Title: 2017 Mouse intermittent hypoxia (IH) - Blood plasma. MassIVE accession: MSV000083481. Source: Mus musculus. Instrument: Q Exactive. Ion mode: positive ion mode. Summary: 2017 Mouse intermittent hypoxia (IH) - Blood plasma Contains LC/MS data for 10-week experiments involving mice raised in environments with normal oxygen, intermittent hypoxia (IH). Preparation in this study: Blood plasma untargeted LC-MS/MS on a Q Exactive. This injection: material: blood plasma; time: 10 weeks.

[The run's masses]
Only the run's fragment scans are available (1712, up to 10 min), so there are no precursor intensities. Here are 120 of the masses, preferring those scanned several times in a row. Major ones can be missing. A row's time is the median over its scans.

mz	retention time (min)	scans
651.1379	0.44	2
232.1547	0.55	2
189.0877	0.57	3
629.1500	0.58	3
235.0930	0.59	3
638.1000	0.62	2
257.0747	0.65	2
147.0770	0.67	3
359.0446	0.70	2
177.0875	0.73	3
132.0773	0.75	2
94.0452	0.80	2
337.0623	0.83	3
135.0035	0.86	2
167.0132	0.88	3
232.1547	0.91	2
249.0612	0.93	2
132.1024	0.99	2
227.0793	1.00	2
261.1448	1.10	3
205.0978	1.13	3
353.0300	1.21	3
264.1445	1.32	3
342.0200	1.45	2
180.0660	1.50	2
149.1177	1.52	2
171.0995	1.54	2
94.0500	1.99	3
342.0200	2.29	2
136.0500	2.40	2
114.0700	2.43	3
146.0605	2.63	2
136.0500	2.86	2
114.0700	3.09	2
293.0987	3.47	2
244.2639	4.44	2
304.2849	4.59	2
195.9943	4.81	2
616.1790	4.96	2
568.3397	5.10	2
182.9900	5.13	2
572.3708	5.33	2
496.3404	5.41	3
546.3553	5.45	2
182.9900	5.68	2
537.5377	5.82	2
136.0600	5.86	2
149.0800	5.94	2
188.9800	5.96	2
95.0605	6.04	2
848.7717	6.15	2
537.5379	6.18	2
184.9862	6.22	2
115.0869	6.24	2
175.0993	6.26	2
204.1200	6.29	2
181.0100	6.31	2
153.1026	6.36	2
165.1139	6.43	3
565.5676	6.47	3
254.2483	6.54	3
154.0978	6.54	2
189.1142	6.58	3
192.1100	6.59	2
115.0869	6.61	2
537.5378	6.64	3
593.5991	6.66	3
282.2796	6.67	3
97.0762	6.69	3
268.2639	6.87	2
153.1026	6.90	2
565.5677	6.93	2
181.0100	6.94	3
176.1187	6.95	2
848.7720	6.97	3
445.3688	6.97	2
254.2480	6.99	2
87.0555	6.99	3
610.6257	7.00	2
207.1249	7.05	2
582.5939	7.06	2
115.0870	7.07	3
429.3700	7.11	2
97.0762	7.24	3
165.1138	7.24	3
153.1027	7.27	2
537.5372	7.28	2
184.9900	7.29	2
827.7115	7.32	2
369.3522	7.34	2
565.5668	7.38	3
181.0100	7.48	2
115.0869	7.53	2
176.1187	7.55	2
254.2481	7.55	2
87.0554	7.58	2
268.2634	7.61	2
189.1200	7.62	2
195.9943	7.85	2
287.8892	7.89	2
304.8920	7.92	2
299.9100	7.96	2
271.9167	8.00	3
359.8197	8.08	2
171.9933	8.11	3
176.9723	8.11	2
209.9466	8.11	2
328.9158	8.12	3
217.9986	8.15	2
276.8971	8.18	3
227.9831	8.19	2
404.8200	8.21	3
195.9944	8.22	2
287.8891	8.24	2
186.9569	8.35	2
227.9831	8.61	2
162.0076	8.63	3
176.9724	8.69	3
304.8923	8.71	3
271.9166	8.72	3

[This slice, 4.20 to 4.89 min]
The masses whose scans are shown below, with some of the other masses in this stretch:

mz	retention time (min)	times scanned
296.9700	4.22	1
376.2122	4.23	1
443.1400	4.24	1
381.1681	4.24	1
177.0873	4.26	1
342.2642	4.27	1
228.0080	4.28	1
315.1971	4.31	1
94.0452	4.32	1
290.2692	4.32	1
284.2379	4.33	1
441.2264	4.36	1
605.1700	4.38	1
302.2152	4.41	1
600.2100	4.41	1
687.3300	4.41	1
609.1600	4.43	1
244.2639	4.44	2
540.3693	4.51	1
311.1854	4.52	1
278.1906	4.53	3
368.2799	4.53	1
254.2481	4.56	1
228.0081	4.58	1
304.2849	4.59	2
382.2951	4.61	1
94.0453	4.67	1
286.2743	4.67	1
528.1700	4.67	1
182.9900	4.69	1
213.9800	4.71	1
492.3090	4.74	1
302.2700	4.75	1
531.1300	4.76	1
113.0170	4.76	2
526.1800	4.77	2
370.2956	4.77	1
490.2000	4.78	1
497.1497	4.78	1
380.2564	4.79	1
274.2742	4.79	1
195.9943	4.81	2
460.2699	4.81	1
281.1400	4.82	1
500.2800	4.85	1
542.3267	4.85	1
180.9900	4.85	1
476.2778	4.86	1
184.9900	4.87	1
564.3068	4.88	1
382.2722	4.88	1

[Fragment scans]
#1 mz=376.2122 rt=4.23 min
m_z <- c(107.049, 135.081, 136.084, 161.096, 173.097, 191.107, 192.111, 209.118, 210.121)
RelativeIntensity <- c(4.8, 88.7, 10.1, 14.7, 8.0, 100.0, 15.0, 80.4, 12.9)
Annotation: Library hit: Bisphenol A (2,3-dihydroxypropyl) glycidyl ether; C21H26O5; [M+NH4]+; c1(C(C)(C)c2ccc(OCC3CO3)cc2)ccc(OCC(O)CO)cc1.
Peaks: 135.081: C9H11O+; 161.096: C11H13O+; 173.097: C12H13O+; 191.107: C12H15O2+; 209.118: C12H17O3+

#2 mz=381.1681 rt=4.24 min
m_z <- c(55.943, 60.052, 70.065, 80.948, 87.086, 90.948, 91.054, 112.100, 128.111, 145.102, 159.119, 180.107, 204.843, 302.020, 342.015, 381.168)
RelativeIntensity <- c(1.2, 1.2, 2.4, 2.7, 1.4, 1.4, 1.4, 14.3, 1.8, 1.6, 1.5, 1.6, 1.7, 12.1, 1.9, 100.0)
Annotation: Elutes with scan 1, and together they fit one molecule, C21H26O5, as [M+NH4]+ there and [M+Na]+ here. From this scan alone: Fragments with one fitting formula: 145.102 C11H13+, 91.054 C7H7+, 70.065 C4H8N+. Possible markers: 70.065 (proline immonium). No formula scored well. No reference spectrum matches.

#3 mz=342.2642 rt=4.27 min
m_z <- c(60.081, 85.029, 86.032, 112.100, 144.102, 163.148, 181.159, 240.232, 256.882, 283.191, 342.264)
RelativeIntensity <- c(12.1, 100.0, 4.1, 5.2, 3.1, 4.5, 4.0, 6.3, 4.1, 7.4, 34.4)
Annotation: [M+H]+ of CAR 12:1, C19H35NO4 (rule-based lipid annotation).
Peaks: 60.081: C3H10N+; 85.029: C4H5O2+; 163.148: C12H19+; 240.232: C15H30NO+; 283.191: C16H27O4+ (loss of C3H9N); 342.264: C19H36NO4+ precursor

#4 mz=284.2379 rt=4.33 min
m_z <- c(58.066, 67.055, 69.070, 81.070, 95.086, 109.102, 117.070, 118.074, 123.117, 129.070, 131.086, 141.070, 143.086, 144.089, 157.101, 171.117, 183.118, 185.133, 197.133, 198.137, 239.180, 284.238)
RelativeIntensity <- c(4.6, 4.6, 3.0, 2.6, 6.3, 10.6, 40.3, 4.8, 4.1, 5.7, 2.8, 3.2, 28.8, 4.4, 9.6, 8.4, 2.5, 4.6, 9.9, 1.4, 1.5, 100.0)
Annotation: Likely formula C20H29N ([M+H]+, ion C20H30N+).
Peaks: 58.066: C3H8N+; 67.055: C5H7+; 69.070: C5H9+; 81.070: C6H9+; 95.086: C7H11+; 109.102: C8H13+; 117.070: C9H9+; 123.117: C9H15+; 129.070: C10H9+; 131.086: C10H11+; 141.070: C11H9+; 143.086: C11H11+; 157.101: C12H13+; 171.117: C13H15+; 183.118: C14H15+; 185.133: C14H17+ (loss of C6H13N); 197.133: C15H17+ (loss of C5H13N); 284.238: C20H30N+ precursor
Chance of each structure for C20H29N [M+H]+: CN(C)CCC=C1c2ccccc2CCC2CCCCC12: 0.28; none of these: 0.72

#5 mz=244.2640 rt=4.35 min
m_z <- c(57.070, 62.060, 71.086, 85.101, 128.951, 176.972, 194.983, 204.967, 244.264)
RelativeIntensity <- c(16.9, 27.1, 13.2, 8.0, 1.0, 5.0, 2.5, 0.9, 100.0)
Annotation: Likely formula C15H33NO ([M+H]+, ion C15H34NO+).
Peaks: 57.070: C4H9+; 62.060: C2H8NO+; 71.086: C5H11+; 85.101: C6H13+; 244.264: C15H34NO+ precursor
Chance of each structure for C15H33NO [M+H]+: 2-(tridecan-2-ylamino)ethanol, CCCCCCCCCCCC(C)NCCO: 0.15; none of these: 0.85

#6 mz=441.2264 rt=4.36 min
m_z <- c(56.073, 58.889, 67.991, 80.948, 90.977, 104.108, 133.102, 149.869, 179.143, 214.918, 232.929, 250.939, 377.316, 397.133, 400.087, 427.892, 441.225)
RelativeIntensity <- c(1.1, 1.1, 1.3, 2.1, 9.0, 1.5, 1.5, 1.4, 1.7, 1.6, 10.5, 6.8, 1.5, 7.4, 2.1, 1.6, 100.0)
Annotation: Fragments with one fitting formula: 133.102 C10H13+, 104.108 C5H14NO+. No formula scored well. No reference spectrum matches.

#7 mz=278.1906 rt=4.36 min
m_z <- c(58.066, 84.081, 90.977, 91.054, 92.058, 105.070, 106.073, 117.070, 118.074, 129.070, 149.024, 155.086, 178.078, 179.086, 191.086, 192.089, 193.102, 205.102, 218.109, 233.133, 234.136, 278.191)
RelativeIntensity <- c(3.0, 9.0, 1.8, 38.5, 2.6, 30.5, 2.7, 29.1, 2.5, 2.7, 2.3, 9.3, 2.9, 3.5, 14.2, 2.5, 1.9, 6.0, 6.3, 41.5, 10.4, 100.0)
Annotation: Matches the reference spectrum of Amitriptyline. Formula C20H23N, ion [M+H]+, structure CN(C)CCC=C1c2ccccc2CCc2ccccc21.
Peaks: 58.066: C3H8N+ dimethyliminium; 84.081: C5H10N+; 91.054: C7H7+ benzyl/tropylium; 105.070: C8H9+; 117.070: C9H9+; 129.070: C10H9+; 155.086: C12H11+; 179.086: C14H11+ (loss of C6H13N); 191.086: C15H11+ (loss of C5H13N); 193.102: C15H13+ (loss of C5H11N); 205.102: C16H13+ (loss of C4H11N); 218.109: C17H14+•; 233.133: C18H17+ (loss of C2H7N); 278.191: C20H24N+ precursor

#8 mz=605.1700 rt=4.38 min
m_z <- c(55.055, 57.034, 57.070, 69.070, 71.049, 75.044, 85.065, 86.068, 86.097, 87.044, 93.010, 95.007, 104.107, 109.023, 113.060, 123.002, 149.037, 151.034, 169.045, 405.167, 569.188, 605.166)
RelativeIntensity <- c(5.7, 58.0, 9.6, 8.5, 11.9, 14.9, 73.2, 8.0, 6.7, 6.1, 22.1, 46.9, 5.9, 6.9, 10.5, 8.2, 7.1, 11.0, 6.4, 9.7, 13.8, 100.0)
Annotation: Fragments with one fitting formula: 113.060 C6H9O2+, 104.107 C5H14NO+, 87.044 C4H7O2+, 86.097 C5H12N+, 85.065 C5H9O+, 75.044 C3H7O2+, 71.049 C4H7O+, 69.070 C5H9+, 57.070 C4H9+, 57.034 C3H5O+, 55.055 C4H7+. No formula scored well. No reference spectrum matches.

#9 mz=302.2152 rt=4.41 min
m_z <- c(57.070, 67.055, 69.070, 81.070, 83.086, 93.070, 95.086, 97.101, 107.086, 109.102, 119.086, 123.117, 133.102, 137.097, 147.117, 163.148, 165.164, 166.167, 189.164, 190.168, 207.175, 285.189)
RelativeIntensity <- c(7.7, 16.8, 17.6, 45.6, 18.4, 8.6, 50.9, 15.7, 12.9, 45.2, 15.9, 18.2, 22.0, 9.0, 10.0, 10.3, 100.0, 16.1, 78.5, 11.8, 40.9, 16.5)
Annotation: Best ion formula, uncertain: C16H32NO2S+.
Peaks: 57.070: C4H9+; 67.055: C5H7+; 69.070: C5H9+; 81.070: C6H9+; 83.086: C6H11+; 93.070: C7H9+; 95.086: C7H11+; 97.101: C7H13+; 107.086: C8H11+; 109.102: C8H13+; 119.086: C9H11+; 123.117: C9H15+; 133.102: C10H13+; 137.097: C9H13O+; 147.117: C11H15+; 163.148: C12H19+; 165.164: C12H21+; 189.164: C14H21+; 207.175: C14H23O+; 285.189: C16H29O2S+ (loss of NH3)

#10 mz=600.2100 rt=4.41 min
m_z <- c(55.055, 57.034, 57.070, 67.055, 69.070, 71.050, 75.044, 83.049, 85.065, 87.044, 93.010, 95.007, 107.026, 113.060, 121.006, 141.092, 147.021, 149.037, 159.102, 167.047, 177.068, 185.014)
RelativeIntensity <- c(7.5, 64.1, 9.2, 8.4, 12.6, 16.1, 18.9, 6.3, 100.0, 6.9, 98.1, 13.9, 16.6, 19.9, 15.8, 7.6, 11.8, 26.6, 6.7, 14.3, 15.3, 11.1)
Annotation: Fragments with one fitting formula: 159.102 C8H15O3+, 141.092 C8H13O2+, 113.060 C6H9O2+, 87.044 C4H7O2+, 85.065 C5H9O+, 83.049 C5H7O+, 75.044 C3H7O2+, 71.050 C4H7O+, 69.070 C5H9+, 67.055 C5H7+, 57.070 C4H9+, 57.034 C3H5O+, 55.055 C4H7+. No formula scored well. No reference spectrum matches.

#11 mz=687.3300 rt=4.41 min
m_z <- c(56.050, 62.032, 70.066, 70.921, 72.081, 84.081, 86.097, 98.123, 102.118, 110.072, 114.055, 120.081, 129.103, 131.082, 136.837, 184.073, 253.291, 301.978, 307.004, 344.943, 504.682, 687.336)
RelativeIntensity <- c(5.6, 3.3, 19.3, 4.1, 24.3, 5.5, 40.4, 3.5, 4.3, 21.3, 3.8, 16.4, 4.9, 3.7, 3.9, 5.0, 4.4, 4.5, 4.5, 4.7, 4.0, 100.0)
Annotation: Fragments with one fitting formula: 131.082 C5H11N2O2+, 129.103 C6H13N2O+, 120.081 C8H10N+, 114.055 C5H8NO2+, 110.072 C5H8N3+, 86.097 C5H12N+, 84.081 C5H10N+, 72.081 C4H10N+, 70.066 C4H8N+, 56.050 C3H6N+. Possible markers: 120.081 (phenylalanine immonium), 110.072 (histidine immonium), 70.066 (proline immonium). No formula scored well. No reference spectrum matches.

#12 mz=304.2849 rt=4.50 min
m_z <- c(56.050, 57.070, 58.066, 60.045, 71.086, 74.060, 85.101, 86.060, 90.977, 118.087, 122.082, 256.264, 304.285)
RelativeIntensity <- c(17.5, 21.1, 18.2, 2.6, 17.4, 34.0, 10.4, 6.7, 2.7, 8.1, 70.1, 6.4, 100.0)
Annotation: Ion formula C17H38NO3+; adduct and structure open.
Peaks: 56.050: C3H6N+; 57.070: C4H9+; 58.066: C3H8N+; 71.086: C5H11+; 74.060: C3H8NO+; 85.101: C6H13+; 86.060: C4H8NO+; 118.087: C5H12NO2+; 122.082: C4H12NO3+; 256.264: C16H34NO+ (loss of CH4O2); 304.285: C17H38NO3+ precursor

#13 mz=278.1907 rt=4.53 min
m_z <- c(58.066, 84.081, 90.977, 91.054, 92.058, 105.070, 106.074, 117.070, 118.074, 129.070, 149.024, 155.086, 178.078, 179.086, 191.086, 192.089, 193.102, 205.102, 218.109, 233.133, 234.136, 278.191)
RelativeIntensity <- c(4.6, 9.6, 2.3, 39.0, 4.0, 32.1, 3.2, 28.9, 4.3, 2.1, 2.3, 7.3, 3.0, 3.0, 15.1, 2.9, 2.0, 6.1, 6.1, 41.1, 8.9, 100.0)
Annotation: Ion formula C20H24N+; adduct and structure open. Likely class: Dibenzocycloheptenes.
Peaks: 58.066: C3H8N+; 84.081: C5H10N+; 91.054: C7H7+; 105.070: C8H9+; 117.070: C9H9+; 129.070: C10H9+; 155.086: C12H11+; 179.086: C14H11+ (loss of C6H13N); 191.086: C15H11+ (loss of C5H13N); 193.102: C15H13+ (loss of C5H11N); 205.102: C16H13+ (loss of C4H11N); 218.109: C17H14+•; 233.133: C18H17+ (loss of C2H7N); 278.191: C20H24N+ precursor

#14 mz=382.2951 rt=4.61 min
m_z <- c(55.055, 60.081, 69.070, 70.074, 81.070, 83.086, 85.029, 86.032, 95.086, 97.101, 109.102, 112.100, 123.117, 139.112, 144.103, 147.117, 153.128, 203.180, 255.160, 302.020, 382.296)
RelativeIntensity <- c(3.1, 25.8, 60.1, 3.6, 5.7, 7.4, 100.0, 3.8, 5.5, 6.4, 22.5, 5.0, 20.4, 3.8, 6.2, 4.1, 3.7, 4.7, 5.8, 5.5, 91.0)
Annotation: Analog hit: CAR 18:2 | [M+H]+ | delta -42.0470 | -C3H6. 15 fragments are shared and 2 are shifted. Formula C22H39NO4, [M+H]+. Most simply C3H6 fewer (shorter chain), position undetermined. The scaffold is a hypothesis.
Peaks: 55.055: C4H7+; 60.081: C3H10N+; 69.070: C5H9+; 81.070: C6H9+; 83.086: C6H11+; 85.029: C4H5O2+; 95.086: C7H11+; 97.101: C7H13+; 109.102: C8H13+; 123.117: C9H15+; 144.103: C7H14NO2+; 147.117: C11H15+; 203.180: C15H23+; 382.296: C22H40NO4+ precursor

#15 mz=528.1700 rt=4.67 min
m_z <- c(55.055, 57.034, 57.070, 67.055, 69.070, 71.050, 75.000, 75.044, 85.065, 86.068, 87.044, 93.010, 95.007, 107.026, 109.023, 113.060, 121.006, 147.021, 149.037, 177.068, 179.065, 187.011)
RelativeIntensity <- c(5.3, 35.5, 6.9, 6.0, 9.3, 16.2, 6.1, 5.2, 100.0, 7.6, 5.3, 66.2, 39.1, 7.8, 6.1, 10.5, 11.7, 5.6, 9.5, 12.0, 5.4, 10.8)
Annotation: Fragments with one fitting formula: 113.060 C6H9O2+, 87.044 C4H7O2+, 85.065 C5H9O+, 75.044 C3H7O2+, 71.050 C4H7O+, 69.070 C5H9+, 67.055 C5H7+, 57.070 C4H9+, 57.034 C3H5O+, 55.055 C4H7+. No formula scored well. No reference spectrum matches.

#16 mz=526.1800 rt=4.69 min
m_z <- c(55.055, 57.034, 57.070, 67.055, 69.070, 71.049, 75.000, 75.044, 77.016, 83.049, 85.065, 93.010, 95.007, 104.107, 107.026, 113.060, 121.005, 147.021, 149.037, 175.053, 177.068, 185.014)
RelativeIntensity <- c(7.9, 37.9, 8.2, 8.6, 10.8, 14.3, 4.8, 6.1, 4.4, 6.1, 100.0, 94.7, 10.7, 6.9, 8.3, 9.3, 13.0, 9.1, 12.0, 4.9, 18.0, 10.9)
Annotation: Fragments with one fitting formula: 113.060 C6H9O2+, 104.107 C5H14NO+, 85.065 C5H9O+, 83.049 C5H7O+, 75.044 C3H7O2+, 71.049 C4H7O+, 69.070 C5H9+, 67.055 C5H7+, 57.070 C4H9+, 57.034 C3H5O+, 55.055 C4H7+. No formula scored well. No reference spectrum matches.

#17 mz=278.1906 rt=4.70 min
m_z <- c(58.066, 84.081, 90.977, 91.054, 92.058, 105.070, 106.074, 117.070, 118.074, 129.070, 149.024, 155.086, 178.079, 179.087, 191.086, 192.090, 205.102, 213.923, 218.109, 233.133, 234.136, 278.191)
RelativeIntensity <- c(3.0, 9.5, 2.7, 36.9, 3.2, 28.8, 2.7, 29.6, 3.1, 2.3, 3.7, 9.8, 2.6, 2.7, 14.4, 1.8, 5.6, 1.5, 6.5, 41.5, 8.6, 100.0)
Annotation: Ion formula C20H24N+; adduct and structure open. Likely class: Dibenzocycloheptenes.
Peaks: 58.066: C3H8N+; 84.081: C5H10N+; 91.054: C7H7+; 105.070: C8H9+; 117.070: C9H9+; 129.070: C10H9+; 155.086: C12H11+; 179.087: C14H11+ (loss of C6H13N); 191.086: C15H11+ (loss of C5H13N); 205.102: C16H13+ (loss of C4H11N); 218.109: C17H14+•; 233.133: C18H17+ (loss of C2H7N); 278.191: C20H24N+ precursor

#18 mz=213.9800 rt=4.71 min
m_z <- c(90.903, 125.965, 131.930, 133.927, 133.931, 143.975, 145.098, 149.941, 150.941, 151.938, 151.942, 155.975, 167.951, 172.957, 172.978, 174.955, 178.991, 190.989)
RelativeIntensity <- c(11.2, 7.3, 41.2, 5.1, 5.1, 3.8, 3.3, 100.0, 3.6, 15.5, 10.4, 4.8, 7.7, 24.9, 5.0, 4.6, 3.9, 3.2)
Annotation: Likely inorganic or metal-containing ion.

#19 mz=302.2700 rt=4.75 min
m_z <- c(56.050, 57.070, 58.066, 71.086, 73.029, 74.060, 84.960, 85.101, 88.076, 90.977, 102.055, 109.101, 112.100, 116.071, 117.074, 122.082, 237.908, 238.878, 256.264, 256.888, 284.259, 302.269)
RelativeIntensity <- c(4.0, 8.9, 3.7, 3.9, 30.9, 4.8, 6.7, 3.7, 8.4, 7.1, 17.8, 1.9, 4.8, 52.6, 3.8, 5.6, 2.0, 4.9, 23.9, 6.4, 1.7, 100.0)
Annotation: Ion formula C17H36NO3+; adduct and structure open.
Peaks: 56.050: C3H6N+; 57.070: C4H9+; 58.066: C3H8N+; 71.086: C5H11+; 73.029: C3H5O2+; 74.060: C3H8NO+; 85.101: C6H13+; 88.076: C4H10NO+; 102.055: C4H8NO2+; 116.071: C5H10NO2+; 122.082: C4H12NO3+; 256.264: C16H34NO+ (loss of CH2O2); 302.269: C17H36NO3+ precursor

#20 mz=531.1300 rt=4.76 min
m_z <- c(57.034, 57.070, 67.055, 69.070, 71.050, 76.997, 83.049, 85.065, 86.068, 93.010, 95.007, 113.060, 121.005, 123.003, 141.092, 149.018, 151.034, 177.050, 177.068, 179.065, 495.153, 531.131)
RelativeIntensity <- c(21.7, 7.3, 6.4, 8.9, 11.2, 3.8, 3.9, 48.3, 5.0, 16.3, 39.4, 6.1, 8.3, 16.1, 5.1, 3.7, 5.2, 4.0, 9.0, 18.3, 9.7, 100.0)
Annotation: Losses from the precursor: HCl to 495.153. Fragments with one fitting formula: 141.092 C8H13O2+, 113.060 C6H9O2+, 85.065 C5H9O+, 83.049 C5H7O+, 71.050 C4H7O+, 69.070 C5H9+, 67.055 C5H7+, 57.070 C4H9+, 57.034 C3H5O+. No formula scored well. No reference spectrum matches.

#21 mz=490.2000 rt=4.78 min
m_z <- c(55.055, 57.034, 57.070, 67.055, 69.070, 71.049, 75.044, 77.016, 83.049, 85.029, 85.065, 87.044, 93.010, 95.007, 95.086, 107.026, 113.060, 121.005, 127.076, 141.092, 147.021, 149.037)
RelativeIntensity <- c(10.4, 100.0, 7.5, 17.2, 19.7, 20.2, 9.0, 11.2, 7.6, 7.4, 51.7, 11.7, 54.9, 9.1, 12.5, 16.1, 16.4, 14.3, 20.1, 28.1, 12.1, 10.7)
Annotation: Fragments with one fitting formula: 141.092 C8H13O2+, 127.076 C7H11O2+, 113.060 C6H9O2+, 95.086 C7H11+, 87.044 C4H7O2+, 85.065 C5H9O+, 85.029 C4H5O2+, 83.049 C5H7O+, 75.044 C3H7O2+, 71.049 C4H7O+, 69.070 C5H9+, 67.055 C5H7+, 57.070 C4H9+, 57.034 C3H5O+, 55.055 C4H7+. Ranked ion formulas (unconfirmed): C25H33NO7P+, score 0.25. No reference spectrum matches.

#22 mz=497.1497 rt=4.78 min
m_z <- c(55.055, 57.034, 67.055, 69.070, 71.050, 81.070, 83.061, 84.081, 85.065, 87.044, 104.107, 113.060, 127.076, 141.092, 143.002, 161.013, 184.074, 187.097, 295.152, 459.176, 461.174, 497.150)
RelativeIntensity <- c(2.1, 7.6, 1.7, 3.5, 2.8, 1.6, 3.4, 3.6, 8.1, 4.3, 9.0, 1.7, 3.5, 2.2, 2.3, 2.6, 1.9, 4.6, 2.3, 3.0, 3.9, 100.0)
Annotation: Losses from the precursor: HCl to 461.174. Fragments with one fitting formula: 141.092 C8H13O2+, 127.076 C7H11O2+, 113.060 C6H9O2+, 104.107 C5H14NO+, 87.044 C4H7O2+, 85.065 C5H9O+, 84.081 C5H10N+, 83.061 C4H7N2+, 81.070 C6H9+, 71.050 C4H7O+, 69.070 C5H9+, 67.055 C5H7+, 57.034 C3H5O+, 55.055 C4H7+. Possible markers: 104.107 (choline), 84.081 (lysine or pipecolate immonium). Ranked ion formulas (unconfirmed): C24H25N4O6S+, score 0.12. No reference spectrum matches.

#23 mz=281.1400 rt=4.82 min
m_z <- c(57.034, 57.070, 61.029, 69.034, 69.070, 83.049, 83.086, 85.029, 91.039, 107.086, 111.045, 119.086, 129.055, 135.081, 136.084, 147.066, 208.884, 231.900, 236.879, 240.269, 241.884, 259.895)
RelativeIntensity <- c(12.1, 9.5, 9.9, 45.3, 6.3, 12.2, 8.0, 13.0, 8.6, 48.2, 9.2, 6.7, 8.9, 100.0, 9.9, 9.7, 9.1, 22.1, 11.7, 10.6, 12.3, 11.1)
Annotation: Ion formula C15H21O5+; adduct and structure open.
Peaks: 57.034: C3H5O+; 57.070: C4H9+; 61.029: C2H5O2+; 69.034: C4H5O+; 69.070: C5H9+; 83.049: C5H7O+; 83.086: C6H11+; 85.029: C4H5O2+; 91.039: C3H7O3+; 107.086: C8H11+; 111.045: C6H7O2+; 119.086: C9H11+; 129.055: C6H9O3+; 135.081: C9H11O+; 147.066: C6H11O4+
Chance of each structure for C15H22O6 [M+H-H2O]+: Cc1ccc(C2OC(CO)C(O)C(C(O)CO)O2)cc1C: 0.27; Cc1ccc(C2OCC(O)C(C(O)C(O)CO)O2)cc1C: 0.09; Cc1ccc(C2OCC(O)C(C(O)C(O)CO)O2)c(C)c1: 0.07; none of these: 0.57

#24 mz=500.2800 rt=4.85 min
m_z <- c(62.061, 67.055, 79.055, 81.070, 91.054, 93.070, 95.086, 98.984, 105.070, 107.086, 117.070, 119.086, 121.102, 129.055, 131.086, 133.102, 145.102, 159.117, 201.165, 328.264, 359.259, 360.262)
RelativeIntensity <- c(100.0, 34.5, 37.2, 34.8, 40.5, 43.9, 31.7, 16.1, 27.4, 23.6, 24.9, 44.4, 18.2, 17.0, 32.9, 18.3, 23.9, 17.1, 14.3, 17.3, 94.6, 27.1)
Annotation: [M+H]+ of LPE 20:5, C25H42NO7P (rule-based lipid annotation).
Peaks: 62.061: C2H8NO+; 67.055: C5H7+; 79.055: C6H7+; 81.070: C6H9+; 91.054: C7H7+; 93.070: C7H9+; 95.086: C7H11+; 98.984: H4O4P+; 105.070: C8H9+; 107.086: C8H11+; 117.070: C9H9+; 119.086: C9H11+; 121.102: C9H13+; 129.055: C6H9O3+; 131.086: C10H11+; 133.102: C10H13+; 145.102: C11H13+; 159.117: C12H15+; 201.165: C15H21+; 328.264: C22H34NO+; 359.259: C23H35O3+

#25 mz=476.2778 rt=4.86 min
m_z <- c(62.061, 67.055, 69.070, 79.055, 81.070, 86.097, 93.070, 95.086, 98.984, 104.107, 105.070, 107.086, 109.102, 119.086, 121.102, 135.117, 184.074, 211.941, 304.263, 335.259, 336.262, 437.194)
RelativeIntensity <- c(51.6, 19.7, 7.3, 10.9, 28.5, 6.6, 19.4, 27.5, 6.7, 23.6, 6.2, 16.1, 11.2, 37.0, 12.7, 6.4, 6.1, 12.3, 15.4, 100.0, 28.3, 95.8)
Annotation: Ion formula C23H43NO7P+; adduct and structure open.
Peaks: 62.061: C2H8NO+; 67.055: C5H7+; 69.070: C5H9+; 79.055: C6H7+; 81.070: C6H9+; 86.097: C5H12N+; 93.070: C7H9+; 95.086: C7H11+; 98.984: H4O4P+; 104.107: C5H14NO+; 105.070: C8H9+; 107.086: C8H11+; 109.102: C8H13+; 119.086: C9H11+; 121.102: C9H13+; 135.117: C10H15+; 184.074: C5H15NO4P+; 304.263: C20H34NO+; 335.259: C21H35O3+

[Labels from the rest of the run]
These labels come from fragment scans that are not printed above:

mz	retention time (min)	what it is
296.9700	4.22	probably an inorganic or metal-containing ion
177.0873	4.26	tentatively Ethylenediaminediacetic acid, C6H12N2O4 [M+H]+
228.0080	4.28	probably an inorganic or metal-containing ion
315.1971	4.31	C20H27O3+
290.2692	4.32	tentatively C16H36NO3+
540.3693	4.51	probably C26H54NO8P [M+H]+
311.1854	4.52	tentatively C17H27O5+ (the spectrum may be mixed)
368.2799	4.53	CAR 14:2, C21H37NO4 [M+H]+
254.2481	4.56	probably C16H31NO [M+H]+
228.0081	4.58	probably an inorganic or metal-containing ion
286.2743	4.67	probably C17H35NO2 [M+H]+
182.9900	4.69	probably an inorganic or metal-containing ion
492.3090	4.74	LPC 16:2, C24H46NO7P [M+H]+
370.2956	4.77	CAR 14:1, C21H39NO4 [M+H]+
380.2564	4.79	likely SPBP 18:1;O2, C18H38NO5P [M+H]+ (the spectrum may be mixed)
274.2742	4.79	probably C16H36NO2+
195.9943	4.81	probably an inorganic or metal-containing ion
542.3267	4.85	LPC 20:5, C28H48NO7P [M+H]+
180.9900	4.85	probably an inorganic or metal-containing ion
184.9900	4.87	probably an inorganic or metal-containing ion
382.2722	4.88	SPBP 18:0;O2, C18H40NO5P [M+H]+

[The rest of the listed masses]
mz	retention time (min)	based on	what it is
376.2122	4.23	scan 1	putatively Bisphenol A (2,3-dihydroxypropyl) glycidyl ether, C21H26O5 [M+NH4]+, usually a lab contaminant
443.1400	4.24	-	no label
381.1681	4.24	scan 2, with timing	probably [M+Na]+ of the molecule that gives 376.2122 (C21H26O5), usually a lab contaminant
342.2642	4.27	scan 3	CAR 12:1, C19H35NO4 [M+H]+
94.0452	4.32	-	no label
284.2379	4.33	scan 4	probably C20H29N [M+H]+
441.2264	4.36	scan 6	no label
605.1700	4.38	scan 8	no label
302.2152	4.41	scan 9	tentatively C16H32NO2S+
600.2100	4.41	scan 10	no label
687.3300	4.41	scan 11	no label
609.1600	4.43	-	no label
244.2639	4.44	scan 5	probably C15H33NO [M+H]+
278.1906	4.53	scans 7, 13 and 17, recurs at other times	putatively Amitriptyline, C20H23N [M+H]+ (perhaps background, or a peak's tail)
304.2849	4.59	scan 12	C17H38NO3+
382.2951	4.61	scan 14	probably C22H39NO4 [M+H]+
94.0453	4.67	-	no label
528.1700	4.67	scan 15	no label
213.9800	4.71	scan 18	probably an inorganic or metal-containing ion
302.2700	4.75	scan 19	C17H36NO3+
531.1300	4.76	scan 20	no label
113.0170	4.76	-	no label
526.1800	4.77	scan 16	no label
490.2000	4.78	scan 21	no label
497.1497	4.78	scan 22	no label
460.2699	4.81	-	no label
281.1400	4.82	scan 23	C15H21O5+
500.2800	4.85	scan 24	LPE 20:5, C25H42NO7P [M+H]+
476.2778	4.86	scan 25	C23H43NO7P+
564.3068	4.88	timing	probably [M+Na]+ of the molecule that gives 542.3267 (LPC 20:5)

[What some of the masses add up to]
- At 4.23 min, 2 masses probably come from one molecule, putatively Bisphenol A (2,3-dihydroxypropyl) glycidyl ether (C21H26O5), usually a lab contaminant: 376.2122 [M+NH4]+ and 381.1681 [M+Na]+.
- At 4.85 min, 2 masses probably come from one molecule, LPC 20:5 (C28H48NO7P): 542.3267 [M+H]+ and 564.3068 [M+Na]+.